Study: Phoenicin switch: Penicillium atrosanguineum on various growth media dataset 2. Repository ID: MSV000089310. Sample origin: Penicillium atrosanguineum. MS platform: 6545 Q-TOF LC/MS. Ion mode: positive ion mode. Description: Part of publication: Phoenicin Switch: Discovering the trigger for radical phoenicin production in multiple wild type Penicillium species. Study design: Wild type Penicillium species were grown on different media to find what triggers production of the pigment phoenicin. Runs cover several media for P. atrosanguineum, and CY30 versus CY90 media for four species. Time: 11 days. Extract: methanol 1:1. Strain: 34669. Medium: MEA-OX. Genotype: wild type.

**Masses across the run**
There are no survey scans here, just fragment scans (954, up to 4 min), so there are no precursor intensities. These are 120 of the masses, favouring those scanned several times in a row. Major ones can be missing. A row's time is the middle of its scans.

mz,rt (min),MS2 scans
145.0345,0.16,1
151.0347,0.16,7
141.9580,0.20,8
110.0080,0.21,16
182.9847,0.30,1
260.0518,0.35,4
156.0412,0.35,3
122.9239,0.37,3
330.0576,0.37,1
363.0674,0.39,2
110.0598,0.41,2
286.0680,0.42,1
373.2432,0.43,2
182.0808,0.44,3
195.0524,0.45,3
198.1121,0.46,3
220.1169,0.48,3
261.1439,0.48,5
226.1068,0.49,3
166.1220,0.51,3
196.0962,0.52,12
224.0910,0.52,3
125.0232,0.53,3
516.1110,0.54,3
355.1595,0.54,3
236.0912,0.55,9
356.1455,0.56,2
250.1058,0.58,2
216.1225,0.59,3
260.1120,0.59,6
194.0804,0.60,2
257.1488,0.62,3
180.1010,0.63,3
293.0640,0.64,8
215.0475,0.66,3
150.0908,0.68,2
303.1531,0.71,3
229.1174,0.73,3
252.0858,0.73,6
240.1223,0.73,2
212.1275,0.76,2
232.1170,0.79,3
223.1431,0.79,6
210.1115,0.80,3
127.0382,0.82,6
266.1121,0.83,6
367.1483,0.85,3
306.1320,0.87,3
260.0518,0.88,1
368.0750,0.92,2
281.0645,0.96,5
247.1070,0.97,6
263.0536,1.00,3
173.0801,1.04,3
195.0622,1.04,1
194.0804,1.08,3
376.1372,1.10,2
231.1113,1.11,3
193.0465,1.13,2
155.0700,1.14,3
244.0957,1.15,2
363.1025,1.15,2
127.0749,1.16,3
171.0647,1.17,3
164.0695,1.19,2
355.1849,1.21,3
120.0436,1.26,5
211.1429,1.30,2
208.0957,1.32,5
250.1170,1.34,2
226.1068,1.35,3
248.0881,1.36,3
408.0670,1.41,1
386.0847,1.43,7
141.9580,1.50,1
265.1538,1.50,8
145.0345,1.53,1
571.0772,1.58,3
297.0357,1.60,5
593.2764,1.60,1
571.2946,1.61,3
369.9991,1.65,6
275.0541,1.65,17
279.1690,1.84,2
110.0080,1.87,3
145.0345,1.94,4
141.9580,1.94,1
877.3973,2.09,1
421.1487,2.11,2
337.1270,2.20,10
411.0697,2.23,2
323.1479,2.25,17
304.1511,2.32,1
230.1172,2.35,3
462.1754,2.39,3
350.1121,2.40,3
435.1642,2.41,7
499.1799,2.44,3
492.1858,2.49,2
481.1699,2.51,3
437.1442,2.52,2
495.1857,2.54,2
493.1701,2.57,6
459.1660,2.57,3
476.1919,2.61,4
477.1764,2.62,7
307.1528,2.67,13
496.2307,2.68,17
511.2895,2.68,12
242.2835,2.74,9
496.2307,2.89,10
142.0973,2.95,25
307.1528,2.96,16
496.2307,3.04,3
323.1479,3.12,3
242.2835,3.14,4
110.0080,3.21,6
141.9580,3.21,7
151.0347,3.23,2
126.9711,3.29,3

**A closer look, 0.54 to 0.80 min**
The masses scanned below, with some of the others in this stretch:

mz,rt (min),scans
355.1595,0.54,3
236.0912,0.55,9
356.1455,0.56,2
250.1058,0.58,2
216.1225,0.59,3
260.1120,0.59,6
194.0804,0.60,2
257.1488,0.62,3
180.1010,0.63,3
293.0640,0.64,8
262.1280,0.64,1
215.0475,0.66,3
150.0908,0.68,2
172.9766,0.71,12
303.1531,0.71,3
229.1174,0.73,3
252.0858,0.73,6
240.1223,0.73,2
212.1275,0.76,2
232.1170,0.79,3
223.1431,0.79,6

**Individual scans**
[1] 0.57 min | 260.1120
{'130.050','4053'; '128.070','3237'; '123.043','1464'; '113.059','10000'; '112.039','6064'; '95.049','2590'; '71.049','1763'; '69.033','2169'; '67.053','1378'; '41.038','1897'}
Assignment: Tentative composition C11H18NO6+.
Fragment ions:
  41.038 C3H5+
  67.053 C5H7+
  69.033 C4H5O+
  71.049 C4H7O+
  95.049 C6H7O+
  112.039 C5H6NO2+
  113.059 C6H9O2+
  123.043 C7H7O2+
  128.070 C6H10NO2+
  130.050 C5H8NO3+

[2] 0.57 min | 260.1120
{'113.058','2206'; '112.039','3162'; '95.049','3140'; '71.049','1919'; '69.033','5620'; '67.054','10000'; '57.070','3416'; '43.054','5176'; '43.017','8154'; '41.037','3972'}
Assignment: Tentative composition C11H18NO6+.
Fragment ions:
  41.037 C3H5+
  43.017 C2H3O+
  43.054 C3H7+
  57.070 C4H9+
  67.054 C5H7+
  69.033 C4H5O+
  71.049 C4H7O+
  95.049 C6H7O+
  112.039 C5H6NO2+
  113.058 C6H9O2+

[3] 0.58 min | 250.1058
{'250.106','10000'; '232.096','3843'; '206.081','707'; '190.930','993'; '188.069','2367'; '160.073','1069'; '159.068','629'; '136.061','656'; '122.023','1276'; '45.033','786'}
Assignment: Ion C13H16NO4+, likely [M+H]+ of C13H15NO4; structure open.
Fragment ions:
  45.033 C2H5O+
  122.023 C6H4NO2+
  136.061 C4H10NO4+
  188.069 C11H10NO2+ (C2H6O2 lost)
  206.081 C11H12NO3+ (C2H4O lost)
  232.096 C13H14NO3+ (H2O lost)
  250.106 C13H16NO4+ precursor

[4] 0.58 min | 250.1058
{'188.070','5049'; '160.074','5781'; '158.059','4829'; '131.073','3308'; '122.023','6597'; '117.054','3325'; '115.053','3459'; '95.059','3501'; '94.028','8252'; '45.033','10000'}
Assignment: Tentative composition C13H16NO4+.
Fragment ions:
  45.033 C2H5O+
  94.028 C5H4NO+
  115.053 C9H7+
  117.054 C5H9O3+
  122.023 C6H4NO2+
  158.059 C10H8NO+ (C3H8O3 lost)
  160.074 C10H10NO+ (C3H6O3 lost)
  188.070 C11H10NO2+ (C2H6O2 lost)

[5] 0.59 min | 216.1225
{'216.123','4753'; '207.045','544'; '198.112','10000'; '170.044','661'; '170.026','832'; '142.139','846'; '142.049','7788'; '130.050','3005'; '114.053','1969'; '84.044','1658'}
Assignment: Ion C10H18NO4+, likely [M+H]+ of C10H17NO4; structure open.
Chance of each structure for C10H17NO4 [M+H]+:
  CC(C)(O)CCN1C(=O)CCC1C(=O)O (0.24)
  1-(5-hydroxypentyl)-5-oxopyrrolidine-2-carboxylic acid, O=C(O)C1CCC(=O)N1CCCCCO (0.06)
  something else (0.70)
Fragment ions:
  84.044 C4H6NO+
  114.053 C5H8NO2+
  130.050 C5H8NO3+ (C5H10O lost)
  142.049 C6H8NO3+ (C4H10O lost)
  198.112 C10H16NO3+ (H2O lost)
  216.123 C10H18NO4+ precursor

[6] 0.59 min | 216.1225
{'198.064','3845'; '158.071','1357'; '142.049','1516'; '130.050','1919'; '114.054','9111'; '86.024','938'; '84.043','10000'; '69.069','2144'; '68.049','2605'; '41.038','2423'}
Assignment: [M+H]+ of C10H17NO4; best candidate, uncertain: CC(C)(O)CCN1C(=O)CCC1C(=O)O. Class: Carboxylic acids and derivatives.
Chance of each structure for C10H17NO4 [M+H]+:
  CC(C)(O)CCN1C(=O)CCC1C(=O)O (0.64)
  COCC(C)CN1C(=O)CCC1C(=O)O (0.03)
  something else (0.33)
Fragment ions:
  41.038 C3H5+
  68.049 C4H6N+
  69.069 C5H9+
  84.043 C4H6NO+
  86.024 C3H4NO2+
  114.054 C5H8NO2+
  130.050 C5H8NO3+ (C5H10O lost)
  142.049 C6H8NO3+ (C4H10O lost)

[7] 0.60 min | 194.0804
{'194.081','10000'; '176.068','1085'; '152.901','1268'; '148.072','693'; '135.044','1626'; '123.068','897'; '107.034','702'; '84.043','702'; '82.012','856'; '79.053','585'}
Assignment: Tentative composition C10H12NO3+.
Chance of each structure for C10H11NO3 [M+H]+:
  N-[(E)-2-(2,5-dihydroxyphenyl)ethenyl]-N-methylformamide, CN(C=O)C=Cc1cc(O)ccc1O (0.14)
  Gentioflavine, CC1NC=C2C(=O)OCCC2=C1C=O (0.07)
  something else (0.79)
Fragment ions:
  79.053 C6H7+
  84.043 C4H6NO+
  135.044 C8H7O2+ (C2H5NO lost)
  176.068 C10H10NO2+ (H2O lost)
  194.081 C10H12NO3+ precursor

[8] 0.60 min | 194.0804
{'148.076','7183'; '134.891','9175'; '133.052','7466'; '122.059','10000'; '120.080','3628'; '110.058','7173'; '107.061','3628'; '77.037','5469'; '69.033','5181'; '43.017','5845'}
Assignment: Ion C10H12NO3+, likely [M+H]+ of C10H11NO3; structure open.
Fragment ions:
  43.017 C2H3O+
  69.033 C4H5O+
  77.037 C6H5+
  110.058 C6H8NO+ (C4H4O2 lost)
  120.080 C8H10N+ (C2H2O3 lost)
  122.059 C7H8NO+ (C3H4O2 lost)
  148.076 C9H10NO+ (CH2O2 lost)

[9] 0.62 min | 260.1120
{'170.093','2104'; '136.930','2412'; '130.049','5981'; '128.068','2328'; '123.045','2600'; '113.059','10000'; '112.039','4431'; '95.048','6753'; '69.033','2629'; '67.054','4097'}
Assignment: Tentative composition C11H18NO6+.
Fragment ions:
  67.054 C5H7+
  69.033 C4H5O+
  95.048 C6H7O+
  112.039 C5H6NO2+
  113.059 C6H9O2+
  123.045 C7H7O2+
  130.049 C5H8NO3+

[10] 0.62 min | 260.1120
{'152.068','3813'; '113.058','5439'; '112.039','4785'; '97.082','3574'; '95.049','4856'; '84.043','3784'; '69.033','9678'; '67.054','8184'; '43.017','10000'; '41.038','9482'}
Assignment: Tentative composition C11H18NO6+. A better scan would help confirm this.
Fragment ions:
  41.038 C3H5+
  43.017 C2H3O+
  67.054 C5H7+
  69.033 C4H5O+
  84.043 C4H6NO+
  95.049 C6H7O+
  112.039 C5H6NO2+
  113.058 C6H9O2+

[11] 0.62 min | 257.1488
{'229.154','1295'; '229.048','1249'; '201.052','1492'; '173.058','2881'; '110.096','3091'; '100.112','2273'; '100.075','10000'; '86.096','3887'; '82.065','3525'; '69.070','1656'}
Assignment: Ion C12H21N2O4+, likely [M+H]+ of C12H20N2O4; structure open.
Fragment ions:
  69.070 C5H9+
  82.065 C5H8N+
  86.096 C5H12N+
  100.075 C5H10NO+
  100.112 C6H14N+
  110.096 C7H12N+
  229.154 C11H21N2O3+ (CO lost)

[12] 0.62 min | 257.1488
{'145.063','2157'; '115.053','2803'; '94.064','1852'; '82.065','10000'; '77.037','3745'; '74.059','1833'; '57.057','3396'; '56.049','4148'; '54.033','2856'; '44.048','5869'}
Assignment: Ion C12H21N2O4+, likely [M+H]+ of C12H20N2O4; structure open. A better scan would help confirm this.
Fragment ions:
  44.048 C2H6N+
  54.033 C3H4N+
  56.049 C3H6N+
  74.059 C3H8NO+
  77.037 C6H5+
  82.065 C5H8N+
  94.064 C6H8N+
  115.053 C9H7+
  145.063 C10H9O+

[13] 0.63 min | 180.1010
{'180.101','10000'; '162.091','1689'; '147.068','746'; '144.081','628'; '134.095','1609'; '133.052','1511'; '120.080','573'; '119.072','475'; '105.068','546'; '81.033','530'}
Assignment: Ion C10H14NO2+, likely [M+H]+ of C10H13NO2; structure open.
Fragment ions:
  81.033 C5H5O+ (C5H9NO lost)
  105.068 C8H9+ (C2H5NO2 lost)
  120.080 C8H10N+ (C2H4O2 lost)
  134.095 C9H12N+ (CH2O2 lost)
  144.081 C10H10N+ (2 H2O lost)
  162.091 C10H12NO+ (H2O lost)
  180.101 C10H14NO2+ precursor

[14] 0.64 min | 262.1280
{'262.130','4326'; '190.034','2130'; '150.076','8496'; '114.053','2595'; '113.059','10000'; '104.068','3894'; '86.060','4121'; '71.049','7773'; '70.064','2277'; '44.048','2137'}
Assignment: Ion C11H20NO6+, likely [M+H]+ of C11H19NO6; structure open.
Chance of each structure for C11H19NO6 [M+H]+:
  CC(=CC(=O)N(O)CCCC(O)C(=O)O)CCO (in silico) (0.16)
  something else (0.84)
Fragment ions:
  44.048 C2H6N+
  70.064 C4H8N+
  71.049 C4H7O+
  86.060 C4H8NO+
  104.068 C4H10NO2+
  113.059 C6H9O2+
  114.053 C5H8NO2+
  150.076 C5H12NO4+
  190.034 C6H8NO6+ (C5H12 lost)
  262.130 C11H20NO6+ precursor

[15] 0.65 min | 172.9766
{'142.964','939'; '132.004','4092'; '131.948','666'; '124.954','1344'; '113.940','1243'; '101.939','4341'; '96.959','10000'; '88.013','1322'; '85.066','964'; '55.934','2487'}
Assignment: Likely inorganic or metal-containing ion.

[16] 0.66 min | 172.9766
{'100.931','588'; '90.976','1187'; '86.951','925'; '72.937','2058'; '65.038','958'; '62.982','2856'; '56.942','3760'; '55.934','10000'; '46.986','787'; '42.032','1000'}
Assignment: Likely inorganic or metal-containing ion.

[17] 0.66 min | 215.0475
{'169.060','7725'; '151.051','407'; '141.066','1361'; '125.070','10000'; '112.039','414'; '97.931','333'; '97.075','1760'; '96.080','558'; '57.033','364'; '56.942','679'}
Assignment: Tentative composition C8H11N2O3S+.
Fragment ions:
  96.080 C6H10N+
  97.075 C5H9N2+
  112.039 C5H6NO2+
  125.070 C6H9N2O+ (C2H2O2S lost)
  141.066 C6H9N2O2+ (C2H2OS lost)
  151.051 C7H7N2O2+ (CH4OS lost)
  169.060 C7H9N2O3+ (CH2S lost)

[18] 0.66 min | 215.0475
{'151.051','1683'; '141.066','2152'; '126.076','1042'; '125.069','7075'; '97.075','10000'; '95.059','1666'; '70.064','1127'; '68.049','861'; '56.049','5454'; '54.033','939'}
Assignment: Tentative composition C8H11N2O3S+.
Fragment ions:
  54.033 C3H4N+
  56.049 C3H6N+
  68.049 C4H6N+
  70.064 C4H8N+
  95.059 C5H7N2+
  97.075 C5H9N2+
  125.069 C6H9N2O+ (C2H2O2S lost)
  141.066 C6H9N2O2+ (C2H2OS lost)
  151.051 C7H7N2O2+ (CH4OS lost)

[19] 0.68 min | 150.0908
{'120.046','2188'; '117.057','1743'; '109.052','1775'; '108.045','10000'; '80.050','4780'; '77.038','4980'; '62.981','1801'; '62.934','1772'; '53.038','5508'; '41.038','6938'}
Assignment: The ion is C9H12NO+.
Fragment ions:
  41.038 C3H5+
  53.038 C4H5+ (C5H7NO lost)
  77.038 C6H5+ (C3H7NO lost)
  80.050 C5H6N+ (C4H6O lost)
  108.045 C6H6NO+ (C3H6 lost)

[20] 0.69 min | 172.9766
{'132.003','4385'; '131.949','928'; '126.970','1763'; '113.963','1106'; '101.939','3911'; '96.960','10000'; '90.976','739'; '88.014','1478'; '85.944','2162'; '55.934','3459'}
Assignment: Likely inorganic or metal-containing ion.

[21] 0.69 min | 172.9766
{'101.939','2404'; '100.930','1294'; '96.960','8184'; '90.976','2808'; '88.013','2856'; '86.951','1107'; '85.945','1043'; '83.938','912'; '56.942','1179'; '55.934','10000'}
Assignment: Likely inorganic or metal-containing ion.

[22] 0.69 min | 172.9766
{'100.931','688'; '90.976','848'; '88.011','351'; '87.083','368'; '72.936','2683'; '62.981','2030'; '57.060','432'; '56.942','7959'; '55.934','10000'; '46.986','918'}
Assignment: Likely inorganic or metal-containing ion.

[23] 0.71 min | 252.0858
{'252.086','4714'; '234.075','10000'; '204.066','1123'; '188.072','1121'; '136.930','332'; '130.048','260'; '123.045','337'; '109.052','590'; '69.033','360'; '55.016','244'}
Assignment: Ion C12H14NO5+, likely [M+H]+ of C12H13NO5; structure open.
Fragment ions:
  188.072 C11H10NO2+ (CH2O2 + H2O lost)
  204.066 C11H10NO3+ (CH4O2 lost)
  234.075 C12H12NO4+ (H2O lost)
  252.086 C12H14NO5+ precursor

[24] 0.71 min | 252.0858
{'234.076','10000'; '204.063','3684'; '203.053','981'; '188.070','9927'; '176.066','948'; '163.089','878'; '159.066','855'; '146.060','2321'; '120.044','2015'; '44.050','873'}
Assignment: Ion C12H14NO5+, likely [M+H]+ of C12H13NO5; structure open.
Fragment ions:
  44.050 C2H6N+
  120.044 C7H6NO+
  146.060 C9H8NO+
  159.066 C7H11O4+ (C5H3NO lost)
  188.070 C11H10NO2+ (CH2O2 + H2O lost)
  204.063 C11H10NO3+ (CH4O2 lost)
  234.076 C12H12NO4+ (H2O lost)

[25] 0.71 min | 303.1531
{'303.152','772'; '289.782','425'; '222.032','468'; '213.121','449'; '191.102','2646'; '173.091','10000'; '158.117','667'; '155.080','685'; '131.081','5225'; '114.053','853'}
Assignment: Tentative composition C13H23N2O6+.
Fragment ions:
  114.053 C5H8NO2+
  131.081 C5H11N2O2+
  155.080 C7H11N2O2+
  158.117 C8H16NO2+
  173.091 C7H13N2O3+
  191.102 C7H15N2O4+
  213.121 C10H17N2O3+ (C3H6O3 lost)
  303.152 C13H23N2O6+ precursor

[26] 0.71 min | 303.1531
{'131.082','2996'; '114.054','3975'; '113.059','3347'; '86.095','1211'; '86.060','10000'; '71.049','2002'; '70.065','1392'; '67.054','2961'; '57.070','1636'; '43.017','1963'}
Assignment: [M+H]+ of C13H22N2O6; best candidate, uncertain: CC(=O)NC(CCCN(O)C(=O)C=C(C)CCO)C(=O)O. A better scan would help confirm this.
Chance of each structure for C13H22N2O6 [M+H]+:
  CC(=O)NC(CCCN(O)C(=O)C=C(C)CCO)C(=O)O (0.62)
  something else (0.38)
Fragment ions:
  43.017 C2H3O+
  57.070 C4H9+
  67.054 C5H7+
  70.065 C4H8N+
  71.049 C4H7O+
  86.060 C4H8NO+
  86.095 C5H12N+
  113.059 C6H9O2+
  114.054 C5H8NO2+
  131.082 C5H11N2O2+

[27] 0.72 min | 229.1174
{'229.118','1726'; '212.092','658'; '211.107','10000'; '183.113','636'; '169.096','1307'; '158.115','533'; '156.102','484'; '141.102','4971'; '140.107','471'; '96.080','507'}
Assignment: Ion C10H17N2O4+, likely [M+H]+ of C10H16N2O4; structure open. Class: Carboxylic acids and derivatives.
Chance of each structure for C10H16N2O4 [M+H]+:
  CC(C)CC1NC(=O)C(CC(=O)O)NC1=O (0.43)
  2-(5-butan-2-yl-3,6-dioxopiperazin-2-yl)acetic acid, CCC(C)C1NC(=O)C(CC(=O)O)NC1=O (in silico) (0.03)
  something else (0.54)
Fragment ions:
  96.080 C6H10N+
  140.107 C8H14NO+ (C2H3NO3 lost)
  141.102 C7H13N2O+ (C3H4O3 lost)
  156.102 C8H14NO2+ (C2H3NO2 lost)
  169.096 C8H13N2O2+ (C2H4O2 lost)
  183.113 C9H15N2O2+ (CH2O2 lost)
  211.107 C10H15N2O3+ (H2O lost)
  212.092 C10H14NO4+ (NH3 lost)
  229.118 C10H17N2O4+ precursor

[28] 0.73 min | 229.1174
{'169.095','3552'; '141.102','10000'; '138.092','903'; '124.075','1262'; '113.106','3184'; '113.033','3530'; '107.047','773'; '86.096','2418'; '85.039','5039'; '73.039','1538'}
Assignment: Ion C10H17N2O4+, likely [M+H]+ of C10H16N2O4; structure open. A better scan would help confirm this.
Chance of each structure for C10H16N2O4 [M+H]+:
  2-(5-butan-2-yl-3,6-dioxopiperazin-2-yl)acetic acid, CCC(C)C1NC(=O)C(CC(=O)O)NC1=O (in silico) (0.09)
  CC(C)CC1NC(=O)C(CC(=O)O)NC1=O (0.08)
  something else (0.83)
Fragment ions:
  73.039 C2H5N2O+
  85.039 C3H5N2O+
  86.096 C5H12N+
  107.047 C7H7O+
  113.033 C4H5N2O2+
  113.106 C6H13N2+
  124.075 C7H10NO+
  138.092 C8H12NO+ (C2H5NO3 lost)
  141.102 C7H13N2O+ (C3H4O3 lost)
  169.095 C8H13N2O2+ (C2H4O2 lost)

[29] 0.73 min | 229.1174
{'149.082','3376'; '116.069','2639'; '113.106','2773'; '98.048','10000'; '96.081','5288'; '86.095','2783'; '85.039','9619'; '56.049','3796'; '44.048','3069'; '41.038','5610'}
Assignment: Ion C10H17N2O4+, likely [M+H]+ of C10H16N2O4; structure open. A better scan would help confirm this.
Chance of each structure for C10H16N2O4 [M+H]+:
  CC(C)CC1NC(=O)C(CC(=O)O)NC1=O (0.13)
  something else (0.87)
Fragment ions:
  41.038 C3H5+
  44.048 C2H6N+
  56.049 C3H6N+
  85.039 C3H5N2O+
  86.095 C5H12N+
  96.081 C6H10N+
  113.106 C6H13N2+
  116.069 C5H10NO2+
  149.082 C6H13O4+ (C4H4N2 lost)

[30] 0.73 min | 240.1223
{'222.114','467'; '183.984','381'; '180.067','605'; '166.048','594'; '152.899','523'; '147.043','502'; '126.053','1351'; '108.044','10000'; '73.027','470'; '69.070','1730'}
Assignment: The ion is C12H18NO4+.
Fragment ions:
  69.070 C5H9+
  73.027 C3H5O2+
  108.044 C6H6NO+
  126.053 C6H8NO2+
  147.043 C9H7O2+
  166.048 C8H8NO3+ (C4H10O lost)
  180.067 C9H10NO3+ (C3H8O lost)
  222.114 C12H16NO3+ (H2O lost)

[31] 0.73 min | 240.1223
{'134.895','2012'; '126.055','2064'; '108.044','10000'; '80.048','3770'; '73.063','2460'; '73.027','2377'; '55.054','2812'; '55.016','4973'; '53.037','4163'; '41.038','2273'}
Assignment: Tentative composition C12H18NO4+.
Fragment ions:
  41.038 C3H5+
  53.037 C4H5+
  55.016 C3H3O+
  55.054 C4H7+
  73.027 C3H5O2+
  73.063 C4H9O+
  80.048 C5H6N+
  108.044 C6H6NO+
  126.055 C6H8NO2+

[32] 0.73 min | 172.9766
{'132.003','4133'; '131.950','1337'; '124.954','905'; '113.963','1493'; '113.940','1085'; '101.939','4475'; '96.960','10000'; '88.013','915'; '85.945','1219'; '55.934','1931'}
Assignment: Likely inorganic or metal-containing ion.

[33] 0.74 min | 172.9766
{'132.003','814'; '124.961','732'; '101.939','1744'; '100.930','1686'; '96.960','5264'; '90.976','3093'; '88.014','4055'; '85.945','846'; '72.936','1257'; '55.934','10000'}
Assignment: Likely inorganic or metal-containing ion.

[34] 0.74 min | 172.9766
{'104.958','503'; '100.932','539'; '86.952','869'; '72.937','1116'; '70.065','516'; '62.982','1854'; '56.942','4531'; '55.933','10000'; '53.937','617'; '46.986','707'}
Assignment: Likely inorganic or metal-containing ion.

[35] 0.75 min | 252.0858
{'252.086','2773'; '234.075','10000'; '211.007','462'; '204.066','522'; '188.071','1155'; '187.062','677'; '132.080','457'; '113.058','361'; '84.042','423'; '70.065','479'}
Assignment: Ion C12H14NO5+, likely [M+H]+ of C12H13NO5; structure open.
Fragment ions:
  70.065 C4H8N+
  84.042 C4H6NO+
  132.080 C9H10N+
  188.071 C11H10NO2+ (CH2O2 + H2O lost)
  204.066 C11H10NO3+ (CH4O2 lost)
  234.075 C12H12NO4+ (H2O lost)
  252.086 C12H14NO5+ precursor

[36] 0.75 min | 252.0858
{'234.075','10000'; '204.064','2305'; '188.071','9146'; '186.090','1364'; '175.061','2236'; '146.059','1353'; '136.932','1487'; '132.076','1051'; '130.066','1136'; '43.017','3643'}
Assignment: Ion C12H14NO5+, likely [M+H]+ of C12H13NO5; structure open.
Fragment ions:
  43.017 C2H3O+
  130.066 C9H8N+
  146.059 C9H8NO+
  175.061 C7H11O5+ (C5H3N lost)
  188.071 C11H10NO2+ (CH2O2 + H2O lost)
  204.064 C11H10NO3+ (CH4O2 lost)
  234.075 C12H12NO4+ (H2O lost)

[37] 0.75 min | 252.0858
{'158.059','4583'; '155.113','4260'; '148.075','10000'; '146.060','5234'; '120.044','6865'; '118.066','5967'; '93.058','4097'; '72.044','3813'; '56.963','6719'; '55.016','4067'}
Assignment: Tentative composition C12H14NO5+.
Fragment ions:
  55.016 C3H3O+
  72.044 C3H6NO+
  118.066 C8H8N+
  120.044 C7H6NO+
  146.060 C9H8NO+
  148.075 C9H10NO+
  158.059 C10H8NO+ (C2H6O4 lost)

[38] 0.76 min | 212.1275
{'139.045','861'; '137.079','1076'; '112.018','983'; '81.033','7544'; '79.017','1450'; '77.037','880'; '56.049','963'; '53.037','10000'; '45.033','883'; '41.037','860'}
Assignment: The ion is C11H18NO3+.
Fragment ions:
  41.037 C3H5+
  45.033 C2H5O+
  53.037 C4H5+
  56.049 C3H6N+
  77.037 C6H5+
  79.017 C5H3O+
  81.033 C5H5O+

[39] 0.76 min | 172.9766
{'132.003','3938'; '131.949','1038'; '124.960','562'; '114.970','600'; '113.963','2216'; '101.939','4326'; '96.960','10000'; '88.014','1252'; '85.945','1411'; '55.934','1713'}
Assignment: Likely inorganic or metal-containing ion.

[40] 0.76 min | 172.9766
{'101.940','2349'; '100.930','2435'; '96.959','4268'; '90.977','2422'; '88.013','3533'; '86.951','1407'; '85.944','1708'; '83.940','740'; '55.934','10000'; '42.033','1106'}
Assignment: Likely inorganic or metal-containing ion.

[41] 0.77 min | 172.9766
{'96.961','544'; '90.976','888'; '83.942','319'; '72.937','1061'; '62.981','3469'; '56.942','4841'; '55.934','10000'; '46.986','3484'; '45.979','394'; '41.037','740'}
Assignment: Likely inorganic or metal-containing ion.

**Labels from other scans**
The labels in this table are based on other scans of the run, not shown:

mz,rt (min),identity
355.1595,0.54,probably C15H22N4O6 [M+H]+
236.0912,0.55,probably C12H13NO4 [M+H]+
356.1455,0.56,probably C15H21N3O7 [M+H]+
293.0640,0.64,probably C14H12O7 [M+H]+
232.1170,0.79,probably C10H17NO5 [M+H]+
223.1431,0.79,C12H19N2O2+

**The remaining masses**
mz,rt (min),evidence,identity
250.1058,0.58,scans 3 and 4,probably C13H15NO4 [M+H]+
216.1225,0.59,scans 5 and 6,"tentatively CC(C)(O)CCN1C(=O)CCC1C(=O)O, C10H17NO4 [M+H]+"
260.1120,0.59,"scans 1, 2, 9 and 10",tentatively C11H18NO6+
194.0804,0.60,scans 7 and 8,probably C10H11NO3 [M+H]+
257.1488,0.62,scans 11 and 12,probably C12H20N2O4 [M+H]+
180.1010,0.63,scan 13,probably C10H13NO2 [M+H]+
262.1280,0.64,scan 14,probably C11H19NO6 [M+H]+
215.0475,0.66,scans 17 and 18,tentatively C8H11N2O3S+
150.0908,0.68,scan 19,C9H12NO+
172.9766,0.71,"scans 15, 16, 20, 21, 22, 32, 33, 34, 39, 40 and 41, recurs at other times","probably an inorganic or metal-containing ion (perhaps background, or a peak's tail)"
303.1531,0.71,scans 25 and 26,"tentatively CC(=O)NC(CCCN(O)C(=O)C=C(C)CCO)C(=O)O, C13H22N2O6 [M+H]+"
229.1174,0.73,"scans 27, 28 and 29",probably C10H16N2O4 [M+H]+
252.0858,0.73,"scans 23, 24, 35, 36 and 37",probably C12H13NO5 [M+H]+
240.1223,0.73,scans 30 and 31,C12H18NO4+
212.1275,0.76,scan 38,C11H18NO3+